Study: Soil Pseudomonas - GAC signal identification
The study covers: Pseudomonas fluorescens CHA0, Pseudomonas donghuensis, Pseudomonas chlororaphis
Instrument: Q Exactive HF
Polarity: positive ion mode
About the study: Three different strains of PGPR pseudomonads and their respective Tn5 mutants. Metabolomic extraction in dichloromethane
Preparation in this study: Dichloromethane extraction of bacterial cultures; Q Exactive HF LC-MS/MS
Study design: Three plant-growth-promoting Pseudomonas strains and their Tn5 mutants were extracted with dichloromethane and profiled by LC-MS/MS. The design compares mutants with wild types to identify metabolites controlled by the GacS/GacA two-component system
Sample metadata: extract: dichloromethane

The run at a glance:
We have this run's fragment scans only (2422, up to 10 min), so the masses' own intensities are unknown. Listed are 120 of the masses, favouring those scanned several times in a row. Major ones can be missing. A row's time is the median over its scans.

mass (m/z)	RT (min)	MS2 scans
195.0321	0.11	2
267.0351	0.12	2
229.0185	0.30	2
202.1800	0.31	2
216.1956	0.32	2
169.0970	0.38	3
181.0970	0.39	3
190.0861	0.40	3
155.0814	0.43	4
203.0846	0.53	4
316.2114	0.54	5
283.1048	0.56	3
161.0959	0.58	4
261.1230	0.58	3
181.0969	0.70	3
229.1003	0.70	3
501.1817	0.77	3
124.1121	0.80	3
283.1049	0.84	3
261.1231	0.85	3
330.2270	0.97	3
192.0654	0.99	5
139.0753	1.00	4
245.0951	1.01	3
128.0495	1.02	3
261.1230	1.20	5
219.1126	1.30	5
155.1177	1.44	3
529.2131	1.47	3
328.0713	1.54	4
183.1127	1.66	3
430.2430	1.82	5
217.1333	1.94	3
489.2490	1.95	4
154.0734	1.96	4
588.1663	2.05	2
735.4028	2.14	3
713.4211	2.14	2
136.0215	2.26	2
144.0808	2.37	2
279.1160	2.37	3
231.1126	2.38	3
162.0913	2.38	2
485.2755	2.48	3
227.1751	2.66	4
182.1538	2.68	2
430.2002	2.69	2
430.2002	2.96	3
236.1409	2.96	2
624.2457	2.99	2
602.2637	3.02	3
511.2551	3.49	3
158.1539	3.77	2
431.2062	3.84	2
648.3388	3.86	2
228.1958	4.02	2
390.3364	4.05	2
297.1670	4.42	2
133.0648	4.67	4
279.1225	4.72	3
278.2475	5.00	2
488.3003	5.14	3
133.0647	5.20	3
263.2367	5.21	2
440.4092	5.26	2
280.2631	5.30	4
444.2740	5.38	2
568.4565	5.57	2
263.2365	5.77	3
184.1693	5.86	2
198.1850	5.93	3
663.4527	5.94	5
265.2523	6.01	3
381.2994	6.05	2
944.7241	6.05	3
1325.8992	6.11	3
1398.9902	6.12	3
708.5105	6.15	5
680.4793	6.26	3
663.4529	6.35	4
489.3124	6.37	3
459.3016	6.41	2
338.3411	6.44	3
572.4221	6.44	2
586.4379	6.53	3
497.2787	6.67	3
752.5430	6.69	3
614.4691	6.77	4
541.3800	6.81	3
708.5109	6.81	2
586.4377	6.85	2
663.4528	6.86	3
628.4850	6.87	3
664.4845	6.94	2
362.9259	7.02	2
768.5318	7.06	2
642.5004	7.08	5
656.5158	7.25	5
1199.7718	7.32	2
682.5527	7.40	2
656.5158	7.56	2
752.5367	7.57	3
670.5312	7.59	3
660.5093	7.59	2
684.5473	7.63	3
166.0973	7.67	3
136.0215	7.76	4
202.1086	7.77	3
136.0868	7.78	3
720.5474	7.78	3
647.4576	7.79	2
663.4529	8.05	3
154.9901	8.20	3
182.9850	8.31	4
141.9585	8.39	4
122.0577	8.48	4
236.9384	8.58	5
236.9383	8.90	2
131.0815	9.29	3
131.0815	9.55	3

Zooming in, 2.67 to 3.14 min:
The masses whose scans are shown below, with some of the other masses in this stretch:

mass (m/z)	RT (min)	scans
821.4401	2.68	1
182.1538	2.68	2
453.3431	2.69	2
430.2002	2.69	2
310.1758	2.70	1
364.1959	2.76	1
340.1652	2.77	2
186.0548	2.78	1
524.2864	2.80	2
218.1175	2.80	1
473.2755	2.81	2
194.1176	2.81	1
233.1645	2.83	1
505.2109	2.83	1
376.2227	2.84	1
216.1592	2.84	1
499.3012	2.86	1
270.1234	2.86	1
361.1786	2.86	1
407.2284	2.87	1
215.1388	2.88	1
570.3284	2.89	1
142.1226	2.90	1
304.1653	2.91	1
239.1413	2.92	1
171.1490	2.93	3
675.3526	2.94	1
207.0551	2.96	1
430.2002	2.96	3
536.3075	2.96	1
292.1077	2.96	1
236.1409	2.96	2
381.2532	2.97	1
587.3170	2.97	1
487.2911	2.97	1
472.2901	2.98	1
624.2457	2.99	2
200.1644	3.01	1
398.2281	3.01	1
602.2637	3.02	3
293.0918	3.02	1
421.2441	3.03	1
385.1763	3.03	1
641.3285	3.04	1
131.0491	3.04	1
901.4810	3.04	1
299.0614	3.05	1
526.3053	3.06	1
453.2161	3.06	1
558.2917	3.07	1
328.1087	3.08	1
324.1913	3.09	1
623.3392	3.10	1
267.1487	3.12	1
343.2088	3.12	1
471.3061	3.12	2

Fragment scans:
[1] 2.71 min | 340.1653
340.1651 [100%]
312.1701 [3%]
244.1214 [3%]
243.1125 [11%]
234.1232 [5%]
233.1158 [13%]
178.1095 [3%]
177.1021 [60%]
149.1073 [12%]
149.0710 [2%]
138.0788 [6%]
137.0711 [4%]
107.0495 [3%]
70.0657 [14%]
Composition C19H22N3O3+; not identified further. (p = 0.96). Likely class: Carboxylic acids and derivatives.
Peak formulas, by exact mass:
  70.0657 C4H8N+
  107.0495 C7H7O+
  137.0711 C7H9N2O+
  149.1073 C9H13N2+
  177.1021 C10H13N2O+
  233.1158 C12H15N3O2+•
  234.1232 C12H16N3O2+
  243.1125 C14H15N2O2+ loss of C5H7NO
  312.1701 C18H22N3O2+ loss of CO
  340.1651 C19H22N3O3+ (precursor)

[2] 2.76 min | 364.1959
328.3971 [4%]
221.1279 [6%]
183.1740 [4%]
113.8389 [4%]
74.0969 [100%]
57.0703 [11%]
Tentative formulas, best first: C16H30NO8+ 0.40. Small ions: 74.0969 C4H12N+, 57.0703 C4H9+.

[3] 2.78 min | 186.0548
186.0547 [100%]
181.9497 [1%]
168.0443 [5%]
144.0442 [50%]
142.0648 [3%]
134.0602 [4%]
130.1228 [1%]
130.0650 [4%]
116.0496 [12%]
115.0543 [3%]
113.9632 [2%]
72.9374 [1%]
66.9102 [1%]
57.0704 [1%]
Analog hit: Indolelactic acid | O=C(O)C(O)Cc1c[nH]c2ccccc12 | [M+H-H2O]+ | delta -2.0157 | -H2. Ion formula C11H8NO2+. The formula is firmer than the structure.
Peak formulas, by exact mass:
  115.0543 C9H7+ loss of C2HNO2
  116.0496 C8H6N+ loss of C3H2O2
  142.0648 C10H8N+ loss of CO2
  144.0442 C9H6NO+ loss of C2H2O
  168.0443 C11H6NO+ loss of H2O
  186.0547 C11H8NO2+ (precursor)

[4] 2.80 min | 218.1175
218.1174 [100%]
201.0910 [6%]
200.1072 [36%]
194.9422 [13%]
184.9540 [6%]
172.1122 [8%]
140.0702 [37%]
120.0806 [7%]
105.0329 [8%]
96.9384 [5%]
Ion C13H16NO2+, likely [M+H]+ of C13H15NO2; structure open. (p = 0.91).
Peak formulas, by exact mass:
  105.0329 C7H5O+
  120.0806 C8H10N+ loss of C5H6O2
  140.0702 C7H10NO2+ loss of C6H6
  172.1122 C12H14N+ loss of CH2O2
  200.1072 C13H14NO+ loss of H2O
  201.0910 C13H13O2+ loss of NH3
  218.1174 C13H16NO2+ (precursor)

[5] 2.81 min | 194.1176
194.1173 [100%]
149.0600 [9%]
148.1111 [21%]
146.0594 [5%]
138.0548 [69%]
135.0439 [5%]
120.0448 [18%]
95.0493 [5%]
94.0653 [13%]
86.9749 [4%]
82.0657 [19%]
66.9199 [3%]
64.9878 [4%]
Ion C11H16NO2+, likely [M+H]+ of C11H15NO2; structure open. (p = 0.92).
Peak formulas, by exact mass:
  82.0657 C5H8N+
  94.0653 C6H8N+
  95.0493 C6H7O+ loss of C5H9NO
  120.0448 C7H6NO+ loss of C4H10O
  135.0439 C8H7O2+ loss of C3H9N
  138.0548 C7H8NO2+ loss of C4H8
  146.0594 C9H8NO+
  149.0600 C9H9O2+ loss of C2H7N
  194.1173 C11H16NO2+ (precursor)

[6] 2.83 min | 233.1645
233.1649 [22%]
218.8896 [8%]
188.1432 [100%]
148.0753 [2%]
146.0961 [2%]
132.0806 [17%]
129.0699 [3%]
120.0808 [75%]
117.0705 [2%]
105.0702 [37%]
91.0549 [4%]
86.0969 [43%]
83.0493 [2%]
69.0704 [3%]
Composition C14H21N2O+; not identified further. (p = 0.99). Likely class: Carboxylic acids and derivatives. Possibly formed in the source.
Peak formulas, by exact mass:
  86.0969 C5H12N+
  105.0702 C8H9+
  120.0808 C8H10N+
  132.0806 C9H10N+
  188.1432 C13H18N+ loss of CH3NO
  233.1649 C14H21N2O+ (precursor)

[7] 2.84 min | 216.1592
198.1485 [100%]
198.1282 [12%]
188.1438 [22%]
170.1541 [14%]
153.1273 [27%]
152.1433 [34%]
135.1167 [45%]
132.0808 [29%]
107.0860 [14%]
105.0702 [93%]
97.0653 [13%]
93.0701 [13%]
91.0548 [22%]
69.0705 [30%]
Ion C11H22NO3+, likely [M+H]+ of C11H21NO3; structure open. (p = 0.82).
Peak formulas, by exact mass:
  69.0705 C5H9+
  91.0548 C7H7+
  93.0701 C7H9+
  97.0653 C6H9O+
  105.0702 C8H9+
  107.0860 C8H11+
  132.0808 C9H10N+
  135.1167 C10H15+
  152.1433 C10H18N+ loss of CH2O2 + H2O
  153.1273 C10H17O+ loss of CH5NO2
  170.1541 C10H20NO+ loss of CH2O2
  198.1485 C11H20NO2+ loss of H2O

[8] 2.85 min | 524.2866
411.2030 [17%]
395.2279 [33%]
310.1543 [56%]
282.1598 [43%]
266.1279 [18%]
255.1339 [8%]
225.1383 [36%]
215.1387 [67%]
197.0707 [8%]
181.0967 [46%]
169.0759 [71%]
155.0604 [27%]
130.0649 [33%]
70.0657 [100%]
Small ions: 130.0649 C9H8N+, 70.0657 C4H8N+. Commonly read as 130.0649 (indole methylene), 70.0657 (proline immonium), though other structures fit.

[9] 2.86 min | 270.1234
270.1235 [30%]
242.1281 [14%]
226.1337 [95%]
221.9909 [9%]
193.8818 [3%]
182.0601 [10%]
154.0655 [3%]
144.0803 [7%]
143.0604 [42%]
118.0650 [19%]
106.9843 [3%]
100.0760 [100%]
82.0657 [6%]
Composition C15H16N3O2+; not identified further. (p = 0.98).
Peak formulas, by exact mass:
  82.0657 C5H8N+
  100.0760 C5H10NO+
  118.0650 C8H8N+
  143.0604 C9H7N2+
  144.0803 C10H10N+
  182.0601 C12H8NO+ loss of C3H8N2O
  226.1337 C14H16N3+ loss of CO2
  242.1281 C14H16N3O+ loss of CO
  270.1235 C15H16N3O2+ (precursor)

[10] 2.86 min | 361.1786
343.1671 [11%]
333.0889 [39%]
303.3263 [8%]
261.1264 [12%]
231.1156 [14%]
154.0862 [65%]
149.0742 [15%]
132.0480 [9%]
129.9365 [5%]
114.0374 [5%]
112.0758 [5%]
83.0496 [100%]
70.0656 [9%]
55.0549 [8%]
Ion C16H29N2O5S+, likely [M+H]+ of C16H28N2O5S; structure open. (p = 0.91). Likely class: Fatty Acyls.
Peak formulas, by exact mass:
  55.0549 C4H7+
  70.0656 C4H8N+
  83.0496 C5H7O+
  112.0758 C6H10NO+
  114.0374 C5H8NS+
  132.0480 C5H10NOS+
  149.0742 C5H13N2OS+
  154.0862 C8H12NO2+
  231.1156 C10H19N2O2S+
  261.1264 C11H21N2O3S+

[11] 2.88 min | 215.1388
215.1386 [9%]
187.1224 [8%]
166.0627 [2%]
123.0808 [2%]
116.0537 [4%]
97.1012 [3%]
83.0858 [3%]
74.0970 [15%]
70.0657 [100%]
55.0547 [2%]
Ion C10H19N2O3+, likely [M+H]+ of C10H18N2O3; structure open. (p = 0.97). Likely class: Carboxylic acids and derivatives.
Chance of each structure for C10H18N2O3 [M+H]+:
  H-Pro-Val-OH, CC(C)C(NC(=O)C1CCCN1)C(=O)O, p=0.27
  something else, p=0.73
Peak formulas, by exact mass:
  70.0657 C4H8N+
  74.0970 C4H12N+
  215.1386 C10H19N2O3+ (precursor)

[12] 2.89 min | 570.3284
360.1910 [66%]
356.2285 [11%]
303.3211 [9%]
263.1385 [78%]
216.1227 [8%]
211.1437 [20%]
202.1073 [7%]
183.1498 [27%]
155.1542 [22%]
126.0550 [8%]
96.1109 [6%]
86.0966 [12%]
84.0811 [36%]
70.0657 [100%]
Ion C30H44N5O6+, likely [M+H]+ of C30H43N5O6; structure open. (p = 0.97). Likely class: Polypeptides.
Chance of each structure for C30H43N5O6 [M+H]+:
  CC(C)CC(N)C(=O)N1CCCC1C(=O)N1CCCC1C(=O)N1CCCC1C(=O)NC(Cc1ccccc1)C(=O)O, p=0.24
  CCC(C)C(NC(=O)C1CCCN1)C(=O)N1CCCC1C(=O)N1CCCC1C(=O)NC(Cc1ccccc1)C(=O)O (in silico), p=0.05
  CCC(C)C(N)C(=O)N1CCCC1C(=O)N1CCCC1C(=O)N1CCCC1C(=O)NC(Cc1ccccc1)C(=O)O (in silico), p=0.03
  something else, p=0.68
Peak formulas, by exact mass:
  70.0657 C4H8N+
  84.0811 C5H10N+
  86.0966 C5H12N+
  126.0550 C6H8NO2+
  155.1542 C9H19N2+
  183.1498 C10H19N2O+
  202.1073 C9H16NO4+
  211.1437 C11H19N2O2+
  216.1227 C10H18NO4+
  263.1385 C14H19N2O3+

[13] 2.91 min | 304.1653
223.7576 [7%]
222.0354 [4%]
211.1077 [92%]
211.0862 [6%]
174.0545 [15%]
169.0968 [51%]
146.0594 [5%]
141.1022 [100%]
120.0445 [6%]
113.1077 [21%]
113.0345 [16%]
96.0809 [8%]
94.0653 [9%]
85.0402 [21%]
Ion C16H22N3O3+, likely [M+H]+ of C16H21N3O3; structure open. (p = 0.98). Likely class: Carboxylic acids and derivatives.
Chance of each structure for C16H21N3O3 [M+H]+:
  CC(C)CC1NC(=O)C(CC(=O)Nc2ccccc2)NC1=O (in silico), p=0.16
  something else, p=0.84
Peak formulas, by exact mass:
  85.0402 C3H5N2O+
  94.0653 C6H8N+
  96.0809 C6H10N+
  113.0345 C4H5N2O2+
  113.1077 C6H13N2+
  120.0445 C7H6NO+
  141.1022 C7H13N2O+
  146.0594 C9H8NO+
  169.0968 C8H13N2O2+
  174.0545 C10H8NO2+
  211.0862 C13H11N2O+
  211.1077 C10H15N2O3+ loss of C6H7N

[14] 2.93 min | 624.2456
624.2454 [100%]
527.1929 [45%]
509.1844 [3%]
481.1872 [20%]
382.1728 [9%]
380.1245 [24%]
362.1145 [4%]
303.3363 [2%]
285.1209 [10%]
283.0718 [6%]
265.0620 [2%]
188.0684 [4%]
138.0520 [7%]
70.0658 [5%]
Ion C29H39N5NaO7S+, likely [M+Na]+ of C29H39N5O7S; structure open. (p = 0.99).
Chance of each structure for C29H39N5O7S [M+Na]+:
  CSCCC(NC(=O)C1CCC(=O)N1)C(=O)N1CCCC1C(=O)NC(Cc1ccccc1)C(=O)N1CCCC1C(=O)O (in silico), p=0.18
  something else, p=0.82
Peak formulas, by exact mass:
  70.0658 C4H8N+
  188.0684 C9H11NNaO2+
  285.1209 C14H18N2NaO3+
  527.1929 C24H32N4NaO6S+ loss of C5H7NO
  624.2454 C29H39N5NaO7S+ (precursor)

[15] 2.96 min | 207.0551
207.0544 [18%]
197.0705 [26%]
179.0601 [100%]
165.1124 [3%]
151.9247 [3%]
[M+H-H2O]+ of C13H8N2O2: phenazine-1-carboxylic acid, O=C(O)c1cccc2nc3ccccc3nc12. (p = 0.96).
Chance of each structure for C13H8N2O2 [M+H-H2O]+:
  phenazine-1-carboxylic acid, O=C(O)c1cccc2nc3ccccc3nc12, p=0.96
  something else, p=0.04
Peak formulas, by exact mass:
  179.0601 C12H7N2+ loss of CO
  207.0544 C13H7N2O+ (precursor)

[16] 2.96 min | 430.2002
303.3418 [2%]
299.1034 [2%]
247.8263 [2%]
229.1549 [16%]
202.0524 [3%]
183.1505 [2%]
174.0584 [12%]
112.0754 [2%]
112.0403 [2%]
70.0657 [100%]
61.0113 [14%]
Ion C19H32N3O6S+, likely [M+H]+ of C19H31N3O6S; structure open. (p = 0.97).
Peak formulas, by exact mass:
  61.0113 C2H5S+
  70.0657 C4H8N+
  174.0584 C7H12NO2S+
  229.1549 C11H21N2O3+

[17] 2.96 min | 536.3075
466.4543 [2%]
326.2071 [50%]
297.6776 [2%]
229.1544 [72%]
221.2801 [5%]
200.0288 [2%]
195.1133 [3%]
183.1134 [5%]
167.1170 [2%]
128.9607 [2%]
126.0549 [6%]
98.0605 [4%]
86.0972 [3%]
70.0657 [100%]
Ion C26H42N5O7+, likely [M+H]+ of C26H41N5O7; structure open. (p = 0.99). Likely class: Polypeptides.
Chance of each structure for C26H41N5O7 [M+H]+:
  CC(C)CC(NC(=O)C1CCCN1C(=O)C1CCCN1C(=O)C(NC(=O)C1CCC(=O)N1)C(C)C)C(=O)O (in silico), p=0.08
  CCC(C)C(NC(=O)C1CCCN1C(=O)C1CCCN1C(=O)C(NC(=O)C1CCC(=O)N1)C(C)C)C(=O)O (in silico), p=0.05
  something else, p=0.87
Peak formulas, by exact mass:
  70.0657 C4H8N+
  126.0549 C6H8NO2+
  183.1134 C9H15N2O2+
  229.1544 C11H21N2O3+
  326.2071 C16H28N3O4+

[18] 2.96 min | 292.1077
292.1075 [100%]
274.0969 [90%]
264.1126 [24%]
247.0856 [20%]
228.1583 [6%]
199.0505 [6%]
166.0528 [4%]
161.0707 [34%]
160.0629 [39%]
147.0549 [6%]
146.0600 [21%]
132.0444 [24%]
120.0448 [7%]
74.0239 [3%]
Ion C17H14N3O2+, likely [M+H]+ of C17H13N3O2; structure open. (p = 0.98). Likely class: Diazanaphthalenes.
Chance of each structure for C17H13N3O2 [M+H]+:
  O=C1Nc2ccccc2C1Cc1nc2ccccc2c(=O)[nH]1 (in silico), p=0.16
  O=c1c2ccccc2nc2n1C1Nc3ccccc3C1(O)C2, p=0.05
  something else, p=0.79
Peak formulas, by exact mass:
  120.0448 C7H6NO+
  132.0444 C8H6NO+
  146.0600 C9H8NO+
  147.0549 C8H7N2O+
  160.0629 C9H8N2O+•
  161.0707 C9H9N2O+
  199.0505 C11H7N2O2+ loss of C6H7N
  264.1126 C16H14N3O+ loss of CO
  274.0969 C17H12N3O+ loss of H2O
  292.1075 C17H14N3O2+ (precursor)

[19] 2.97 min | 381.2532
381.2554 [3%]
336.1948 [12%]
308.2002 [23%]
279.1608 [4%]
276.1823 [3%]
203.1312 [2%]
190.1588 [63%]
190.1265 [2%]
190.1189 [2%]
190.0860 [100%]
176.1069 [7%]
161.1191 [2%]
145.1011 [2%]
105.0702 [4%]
Ion C24H33N2O2+, likely [M+H]+ of C24H32N2O2; structure open. (p = 0.98). Likely class: Oxazinanes.
Chance of each structure for C24H32N2O2 [M+H]+:
  CCC(Cc1ccc(C)cc1)(C(=O)c1ccc(N2CCOCC2)cc1)N(C)C, p=0.46
  CCC(Cc1cccc(C)c1)(C(=O)c1ccc(N2CCOCC2)cc1)N(C)C, p=0.07
  CCC(Cc1ccccc1C)(C(=O)c1ccc(N2CCOCC2)cc1)N(C)C, p=0.04
  CCCC(Cc1ccccc1)(C(=O)c1ccc(N2CCOCC2)cc1)N(C)C, p=0.03
  something else, p=0.40
Peak formulas, by exact mass:
  176.1069 C11H14NO+
  190.0860 C11H12NO2+
  190.1588 C13H20N+
  381.2554 C24H33N2O2+ (precursor)

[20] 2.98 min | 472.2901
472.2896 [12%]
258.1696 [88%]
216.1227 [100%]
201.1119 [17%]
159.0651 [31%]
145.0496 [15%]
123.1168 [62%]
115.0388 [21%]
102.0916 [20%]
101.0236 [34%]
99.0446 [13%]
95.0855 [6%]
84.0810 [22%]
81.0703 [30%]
The ion is best explained as C24H42NO8+.
Peak formulas, by exact mass:
  81.0703 C6H9+
  95.0855 C7H11+
  99.0446 C5H7O2+
  101.0236 C4H5O3+
  115.0388 C5H7O3+
  123.1168 C9H15+
  145.0496 C6H9O4+
  159.0651 C7H11O4+
  201.1119 C10H17O4+
  216.1227 C10H18NO4+
  258.1696 C13H24NO4+
  472.2896 C24H42NO8+ (precursor)

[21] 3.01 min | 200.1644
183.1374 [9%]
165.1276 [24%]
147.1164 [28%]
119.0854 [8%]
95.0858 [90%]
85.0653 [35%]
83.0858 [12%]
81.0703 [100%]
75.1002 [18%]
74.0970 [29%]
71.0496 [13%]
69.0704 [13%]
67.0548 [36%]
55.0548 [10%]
Composition C11H22NO2+; not identified further. (p = 0.99).
Peak formulas, by exact mass:
  55.0548 C4H7+
  67.0548 C5H7+
  69.0704 C5H9+
  71.0496 C4H7O+
  74.0970 C4H12N+
  81.0703 C6H9+
  83.0858 C6H11+
  85.0653 C5H9O+
  95.0858 C7H11+
  119.0854 C9H11+
  147.1164 C11H15+ loss of 2 H2O + NH3
  165.1276 C11H17O+ loss of H2O + NH3
  183.1374 C11H19O2+ loss of NH3

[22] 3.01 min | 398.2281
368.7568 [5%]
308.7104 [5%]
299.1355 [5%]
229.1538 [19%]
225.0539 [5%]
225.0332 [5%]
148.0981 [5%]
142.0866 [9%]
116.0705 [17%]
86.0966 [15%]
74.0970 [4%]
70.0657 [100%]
Ion C19H32N3O6+, likely [M+H]+ of C19H31N3O6; structure open. (p = 0.95).
Peak formulas, by exact mass:
  70.0657 C4H8N+
  74.0970 C4H12N+
  86.0966 C5H12N+
  116.0705 C5H10NO2+
  142.0866 C7H12NO2+

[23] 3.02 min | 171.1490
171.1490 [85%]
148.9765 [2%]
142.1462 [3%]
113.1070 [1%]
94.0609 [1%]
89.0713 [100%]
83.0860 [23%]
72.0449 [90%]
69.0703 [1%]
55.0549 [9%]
Ion C9H19N2O+, likely [M+H]+ of C9H18N2O; structure open. (p = 0.91).
Chance of each structure for C9H18N2O [M+H]+:
  3-Cyclohexyl-1,1-dimethylurea, CN(C)C(=O)NC1CCCCC1, p=0.28
  something else, p=0.72
Peak formulas, by exact mass:
  55.0549 C4H7+
  72.0449 C3H6NO+ loss of C6H13N
  83.0860 C6H11+ loss of C3H8N2O
  89.0713 C3H9N2O+ loss of C6H10
  171.1490 C9H19N2O+ (precursor)

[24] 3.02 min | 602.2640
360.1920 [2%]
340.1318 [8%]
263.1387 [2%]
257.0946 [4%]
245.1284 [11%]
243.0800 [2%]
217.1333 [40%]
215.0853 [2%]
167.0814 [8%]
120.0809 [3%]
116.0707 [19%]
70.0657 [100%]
Comes out with scan 14, and together they fit one molecule, C29H39N5O7S, as [M+Na]+ there and [M+H]+ here. The ion is then C29H40N5O7S+.
Chance of each structure for C29H39N5O7S [M+H]+:
  CSCCC(NC(=O)C1CCC(=O)N1)C(=O)N1CCCC1C(=O)NC(Cc1ccccc1)C(=O)N1CCCC1C(=O)O (in silico), p=0.21
  something else, p=0.79
Peak formulas, by exact mass:
  70.0657 C4H8N+
  116.0707 C5H10NO2+
  167.0814 C8H11N2O2+
  217.1333 C13H17N2O+
  245.1284 C14H17N2O2+

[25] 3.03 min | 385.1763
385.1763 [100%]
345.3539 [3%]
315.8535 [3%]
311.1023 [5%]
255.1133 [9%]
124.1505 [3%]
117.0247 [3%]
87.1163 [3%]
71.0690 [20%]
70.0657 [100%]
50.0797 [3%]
Ion formula probably C21H25N2O5+. (p = 0.67).
Peak formulas, by exact mass:
  70.0657 C4H8N+
  255.1133 C15H15N2O2+
  311.1023 C17H15N2O4+ loss of C4H10O
  385.1763 C21H25N2O5+ (precursor)

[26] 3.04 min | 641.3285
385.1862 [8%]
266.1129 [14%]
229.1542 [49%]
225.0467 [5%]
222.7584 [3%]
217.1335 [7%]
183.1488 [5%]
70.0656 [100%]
Ion C32H45N6O8+, likely [M+H]+ of C32H44N6O8; structure open. (p = 0.91). Likely class: Carboxylic acids and derivatives.
Peak formulas, by exact mass:
  70.0656 C4H8N+
  183.1488 C10H19N2O+
  217.1335 C13H17N2O+
  225.0467 C4H9N4O7+
  229.1542 C11H21N2O3+
  266.1129 C10H14N6O3+•
  385.1862 C19H29O8+

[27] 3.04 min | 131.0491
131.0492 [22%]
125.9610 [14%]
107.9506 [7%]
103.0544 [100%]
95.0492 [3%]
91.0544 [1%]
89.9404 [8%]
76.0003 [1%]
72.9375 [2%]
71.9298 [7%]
Composition C9H7O+; not identified further. (p = 1.00).
Peak formulas, by exact mass:
  103.0544 C8H7+ loss of CO
  131.0492 C9H7O+ (precursor)

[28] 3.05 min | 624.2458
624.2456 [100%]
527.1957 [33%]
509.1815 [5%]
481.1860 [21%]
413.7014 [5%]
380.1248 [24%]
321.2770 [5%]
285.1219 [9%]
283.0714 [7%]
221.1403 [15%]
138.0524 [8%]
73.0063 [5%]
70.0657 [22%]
Ion C29H39N5NaO7S+, likely [M+Na]+ of C29H39N5O7S; structure open. (p = 0.93).
Chance of each structure for C29H39N5O7S [M+Na]+:
  CSCCC(NC(=O)C1CCC(=O)N1)C(=O)N1CCCC1C(=O)NC(Cc1ccccc1)C(=O)N1CCCC1C(=O)O (in silico), p=0.16
  something else, p=0.84
Peak formulas, by exact mass:
  70.0657 C4H8N+
  138.0524 C5H9NNaO2+
  285.1219 C14H18N2NaO3+
  624.2456 C29H39N5NaO7S+ (precursor)

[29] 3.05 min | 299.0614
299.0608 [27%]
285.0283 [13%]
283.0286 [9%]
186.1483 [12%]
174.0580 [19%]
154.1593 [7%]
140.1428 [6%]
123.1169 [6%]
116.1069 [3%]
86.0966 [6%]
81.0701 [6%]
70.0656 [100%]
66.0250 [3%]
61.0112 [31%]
Small ions: 86.0966 C5H12N+, 81.0701 C6H9+, 70.0656 C4H8N+. Commonly read as 70.0656 (proline immonium), though other structures fit.

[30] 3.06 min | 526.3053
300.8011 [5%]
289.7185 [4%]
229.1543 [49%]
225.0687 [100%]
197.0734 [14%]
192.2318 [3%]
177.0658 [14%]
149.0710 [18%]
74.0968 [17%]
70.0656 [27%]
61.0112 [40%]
Small ions: 74.0968 C4H12N+, 70.0656 C4H8N+. Commonly read as 70.0656 (proline immonium), though other structures fit.

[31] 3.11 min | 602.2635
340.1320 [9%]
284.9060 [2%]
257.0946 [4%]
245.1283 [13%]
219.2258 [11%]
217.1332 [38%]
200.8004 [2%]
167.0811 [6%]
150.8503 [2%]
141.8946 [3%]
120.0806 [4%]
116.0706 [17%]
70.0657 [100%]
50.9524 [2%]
Appears at about the same time as scan 14, and the two masses fit one molecule, C29H39N5O7S, as [M+Na]+ there and [M+H]+ here. That would make the ion C29H40N5O7S+.
Chance of each structure for C29H39N5O7S [M+H]+:
  CSCCC(NC(=O)C1CCC(=O)N1)C(=O)N1CCCC1C(=O)NC(Cc1ccccc1)C(=O)N1CCCC1C(=O)O (in silico), p=0.21
  something else, p=0.79
Peak formulas, by exact mass:
  70.0657 C4H8N+
  116.0706 C5H10NO2+
  167.0811 C8H11N2O2+
  217.1332 C13H17N2O+
  245.1283 C14H17N2O2+
  340.1320 C15H22N3O4S+

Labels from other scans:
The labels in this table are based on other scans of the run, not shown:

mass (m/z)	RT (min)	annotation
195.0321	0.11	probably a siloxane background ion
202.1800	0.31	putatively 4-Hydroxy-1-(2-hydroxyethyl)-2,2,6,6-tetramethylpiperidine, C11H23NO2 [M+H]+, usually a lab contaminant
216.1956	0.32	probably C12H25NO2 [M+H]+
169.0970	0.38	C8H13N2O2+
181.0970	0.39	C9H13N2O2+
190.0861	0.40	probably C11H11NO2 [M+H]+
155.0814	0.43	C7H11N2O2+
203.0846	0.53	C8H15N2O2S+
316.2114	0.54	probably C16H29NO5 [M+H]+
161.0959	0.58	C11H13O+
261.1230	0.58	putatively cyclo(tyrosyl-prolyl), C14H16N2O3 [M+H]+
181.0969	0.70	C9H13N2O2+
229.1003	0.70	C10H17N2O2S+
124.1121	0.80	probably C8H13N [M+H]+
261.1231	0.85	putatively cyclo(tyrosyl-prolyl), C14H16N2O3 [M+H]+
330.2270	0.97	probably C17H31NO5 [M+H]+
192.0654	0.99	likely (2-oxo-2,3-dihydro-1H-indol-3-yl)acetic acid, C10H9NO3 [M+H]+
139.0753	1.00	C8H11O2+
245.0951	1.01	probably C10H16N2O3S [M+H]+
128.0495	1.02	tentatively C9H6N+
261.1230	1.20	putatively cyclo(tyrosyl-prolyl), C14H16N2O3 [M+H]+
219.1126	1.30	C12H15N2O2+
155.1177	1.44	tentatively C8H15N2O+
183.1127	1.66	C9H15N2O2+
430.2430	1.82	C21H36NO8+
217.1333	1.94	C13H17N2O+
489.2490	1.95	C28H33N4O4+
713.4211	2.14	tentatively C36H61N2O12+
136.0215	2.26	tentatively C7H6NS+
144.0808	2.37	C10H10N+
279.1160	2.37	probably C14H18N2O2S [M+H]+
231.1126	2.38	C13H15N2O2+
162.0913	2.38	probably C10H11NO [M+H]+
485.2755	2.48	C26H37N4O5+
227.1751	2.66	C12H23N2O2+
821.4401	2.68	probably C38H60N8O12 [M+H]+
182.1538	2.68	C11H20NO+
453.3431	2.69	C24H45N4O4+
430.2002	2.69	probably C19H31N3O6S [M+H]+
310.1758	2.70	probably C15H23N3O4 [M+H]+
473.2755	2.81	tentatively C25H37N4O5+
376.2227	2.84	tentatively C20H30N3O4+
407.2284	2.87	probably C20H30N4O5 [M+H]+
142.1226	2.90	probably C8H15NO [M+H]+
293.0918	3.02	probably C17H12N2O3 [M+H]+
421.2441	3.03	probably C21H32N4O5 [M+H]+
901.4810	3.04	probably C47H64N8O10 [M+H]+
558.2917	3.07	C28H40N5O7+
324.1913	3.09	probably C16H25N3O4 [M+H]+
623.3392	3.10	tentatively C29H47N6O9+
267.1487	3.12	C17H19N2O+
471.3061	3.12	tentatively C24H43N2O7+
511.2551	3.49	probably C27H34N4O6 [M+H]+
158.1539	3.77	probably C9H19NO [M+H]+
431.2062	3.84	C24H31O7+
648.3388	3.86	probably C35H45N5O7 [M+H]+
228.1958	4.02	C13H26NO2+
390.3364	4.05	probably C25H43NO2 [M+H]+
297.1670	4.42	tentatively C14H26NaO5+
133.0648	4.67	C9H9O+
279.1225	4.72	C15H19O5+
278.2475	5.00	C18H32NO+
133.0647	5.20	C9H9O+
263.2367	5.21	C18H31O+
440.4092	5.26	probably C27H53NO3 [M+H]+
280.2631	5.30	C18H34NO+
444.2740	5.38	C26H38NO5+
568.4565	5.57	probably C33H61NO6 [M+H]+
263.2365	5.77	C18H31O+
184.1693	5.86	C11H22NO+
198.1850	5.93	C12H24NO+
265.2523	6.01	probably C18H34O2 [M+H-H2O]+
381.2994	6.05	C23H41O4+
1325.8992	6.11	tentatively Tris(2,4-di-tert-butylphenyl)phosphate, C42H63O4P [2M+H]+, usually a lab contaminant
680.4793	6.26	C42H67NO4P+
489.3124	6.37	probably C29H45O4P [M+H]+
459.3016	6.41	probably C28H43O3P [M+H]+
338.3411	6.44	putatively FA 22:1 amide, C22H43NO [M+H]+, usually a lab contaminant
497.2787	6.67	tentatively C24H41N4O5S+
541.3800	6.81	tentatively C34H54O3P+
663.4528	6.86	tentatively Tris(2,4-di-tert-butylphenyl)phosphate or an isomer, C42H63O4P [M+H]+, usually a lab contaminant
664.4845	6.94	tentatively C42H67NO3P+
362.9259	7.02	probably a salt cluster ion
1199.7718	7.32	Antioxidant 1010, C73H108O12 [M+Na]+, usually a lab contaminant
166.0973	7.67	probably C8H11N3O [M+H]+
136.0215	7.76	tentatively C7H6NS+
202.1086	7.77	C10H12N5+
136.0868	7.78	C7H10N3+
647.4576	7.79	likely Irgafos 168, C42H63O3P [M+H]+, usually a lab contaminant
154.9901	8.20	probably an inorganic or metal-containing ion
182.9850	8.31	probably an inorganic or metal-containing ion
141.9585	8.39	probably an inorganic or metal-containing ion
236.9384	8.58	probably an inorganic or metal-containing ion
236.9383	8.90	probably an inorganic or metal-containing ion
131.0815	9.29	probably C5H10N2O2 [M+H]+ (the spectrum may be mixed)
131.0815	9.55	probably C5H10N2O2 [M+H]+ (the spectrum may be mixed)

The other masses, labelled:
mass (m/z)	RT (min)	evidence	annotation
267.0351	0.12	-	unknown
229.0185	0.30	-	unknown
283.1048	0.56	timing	probably [M+Na]+ of the molecule that gives 261.1230 (putatively cyclo(tyrosyl-prolyl))
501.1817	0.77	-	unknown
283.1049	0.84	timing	probably [M+Na]+ of the molecule that gives 261.1231 (putatively cyclo(tyrosyl-prolyl))
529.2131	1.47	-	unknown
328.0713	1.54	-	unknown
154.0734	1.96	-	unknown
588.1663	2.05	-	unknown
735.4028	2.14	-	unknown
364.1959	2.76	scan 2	unknown
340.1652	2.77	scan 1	C19H22N3O3+
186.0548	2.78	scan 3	C11H8NO2+
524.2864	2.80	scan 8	unknown
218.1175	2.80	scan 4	probably C13H15NO2 [M+H]+
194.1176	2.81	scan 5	probably C11H15NO2 [M+H]+
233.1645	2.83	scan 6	C14H21N2O+
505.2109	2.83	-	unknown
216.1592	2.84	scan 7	probably C11H21NO3 [M+H]+
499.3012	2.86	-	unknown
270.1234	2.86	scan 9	C15H16N3O2+
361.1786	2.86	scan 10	probably C16H28N2O5S [M+H]+
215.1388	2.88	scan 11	probably C10H18N2O3 [M+H]+
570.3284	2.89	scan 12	probably C30H43N5O6 [M+H]+
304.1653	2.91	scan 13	probably C16H21N3O3 [M+H]+
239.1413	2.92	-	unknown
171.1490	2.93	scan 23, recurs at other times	probably C9H18N2O [M+H]+ (perhaps background, or a peak's tail)
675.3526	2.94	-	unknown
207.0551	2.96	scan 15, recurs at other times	phenazine-1-carboxylic acid, C13H8N2O2 [M+H-H2O]+ (perhaps background, or a peak's tail)
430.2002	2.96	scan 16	probably C19H31N3O6S [M+H]+
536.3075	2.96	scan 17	probably C26H41N5O7 [M+H]+
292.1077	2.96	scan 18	probably C17H13N3O2 [M+H]+
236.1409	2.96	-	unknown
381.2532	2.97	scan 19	probably C24H32N2O2 [M+H]+
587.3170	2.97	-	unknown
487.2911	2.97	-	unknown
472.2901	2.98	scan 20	C24H42NO8+
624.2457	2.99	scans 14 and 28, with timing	probably [M+Na]+ of the molecule that gives 602.2637 (C29H39N5O7S)
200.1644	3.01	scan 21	C11H22NO2+
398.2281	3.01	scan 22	probably C19H31N3O6 [M+H]+
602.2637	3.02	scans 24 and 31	probably C29H39N5O7S [M+H]+
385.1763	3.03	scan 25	tentatively C21H25N2O5+
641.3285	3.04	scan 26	probably C32H44N6O8 [M+H]+
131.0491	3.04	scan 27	C9H7O+
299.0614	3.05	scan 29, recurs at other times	unknown (perhaps background, or a peak's tail)
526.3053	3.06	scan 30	unknown
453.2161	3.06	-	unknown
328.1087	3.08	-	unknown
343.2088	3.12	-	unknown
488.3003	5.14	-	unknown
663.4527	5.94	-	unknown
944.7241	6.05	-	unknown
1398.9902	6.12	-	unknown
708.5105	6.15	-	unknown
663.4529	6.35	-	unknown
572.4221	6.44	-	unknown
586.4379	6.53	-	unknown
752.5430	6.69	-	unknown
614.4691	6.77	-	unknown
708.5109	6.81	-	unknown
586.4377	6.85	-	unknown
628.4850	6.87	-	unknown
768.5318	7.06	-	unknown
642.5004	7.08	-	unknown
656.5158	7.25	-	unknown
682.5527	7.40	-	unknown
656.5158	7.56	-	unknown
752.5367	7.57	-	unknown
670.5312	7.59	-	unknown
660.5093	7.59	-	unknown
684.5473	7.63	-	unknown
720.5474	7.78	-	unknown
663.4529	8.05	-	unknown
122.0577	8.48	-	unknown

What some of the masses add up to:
- At 0.58 min, 2 masses probably come from one molecule, putatively cyclo(tyrosyl-prolyl) (C14H16N2O3): 261.1230 [M+H]+ and 283.1048 [M+Na]+.
- At 0.85 min, 2 masses probably come from one molecule, putatively cyclo(tyrosyl-prolyl) (C14H16N2O3): 261.1231 [M+H]+ and 283.1049 [M+Na]+.
- At 3.02 min, 2 masses probably come from one molecule, C29H39N5O7S: 602.2637 [M+H]+ and 624.2457 [M+Na]+.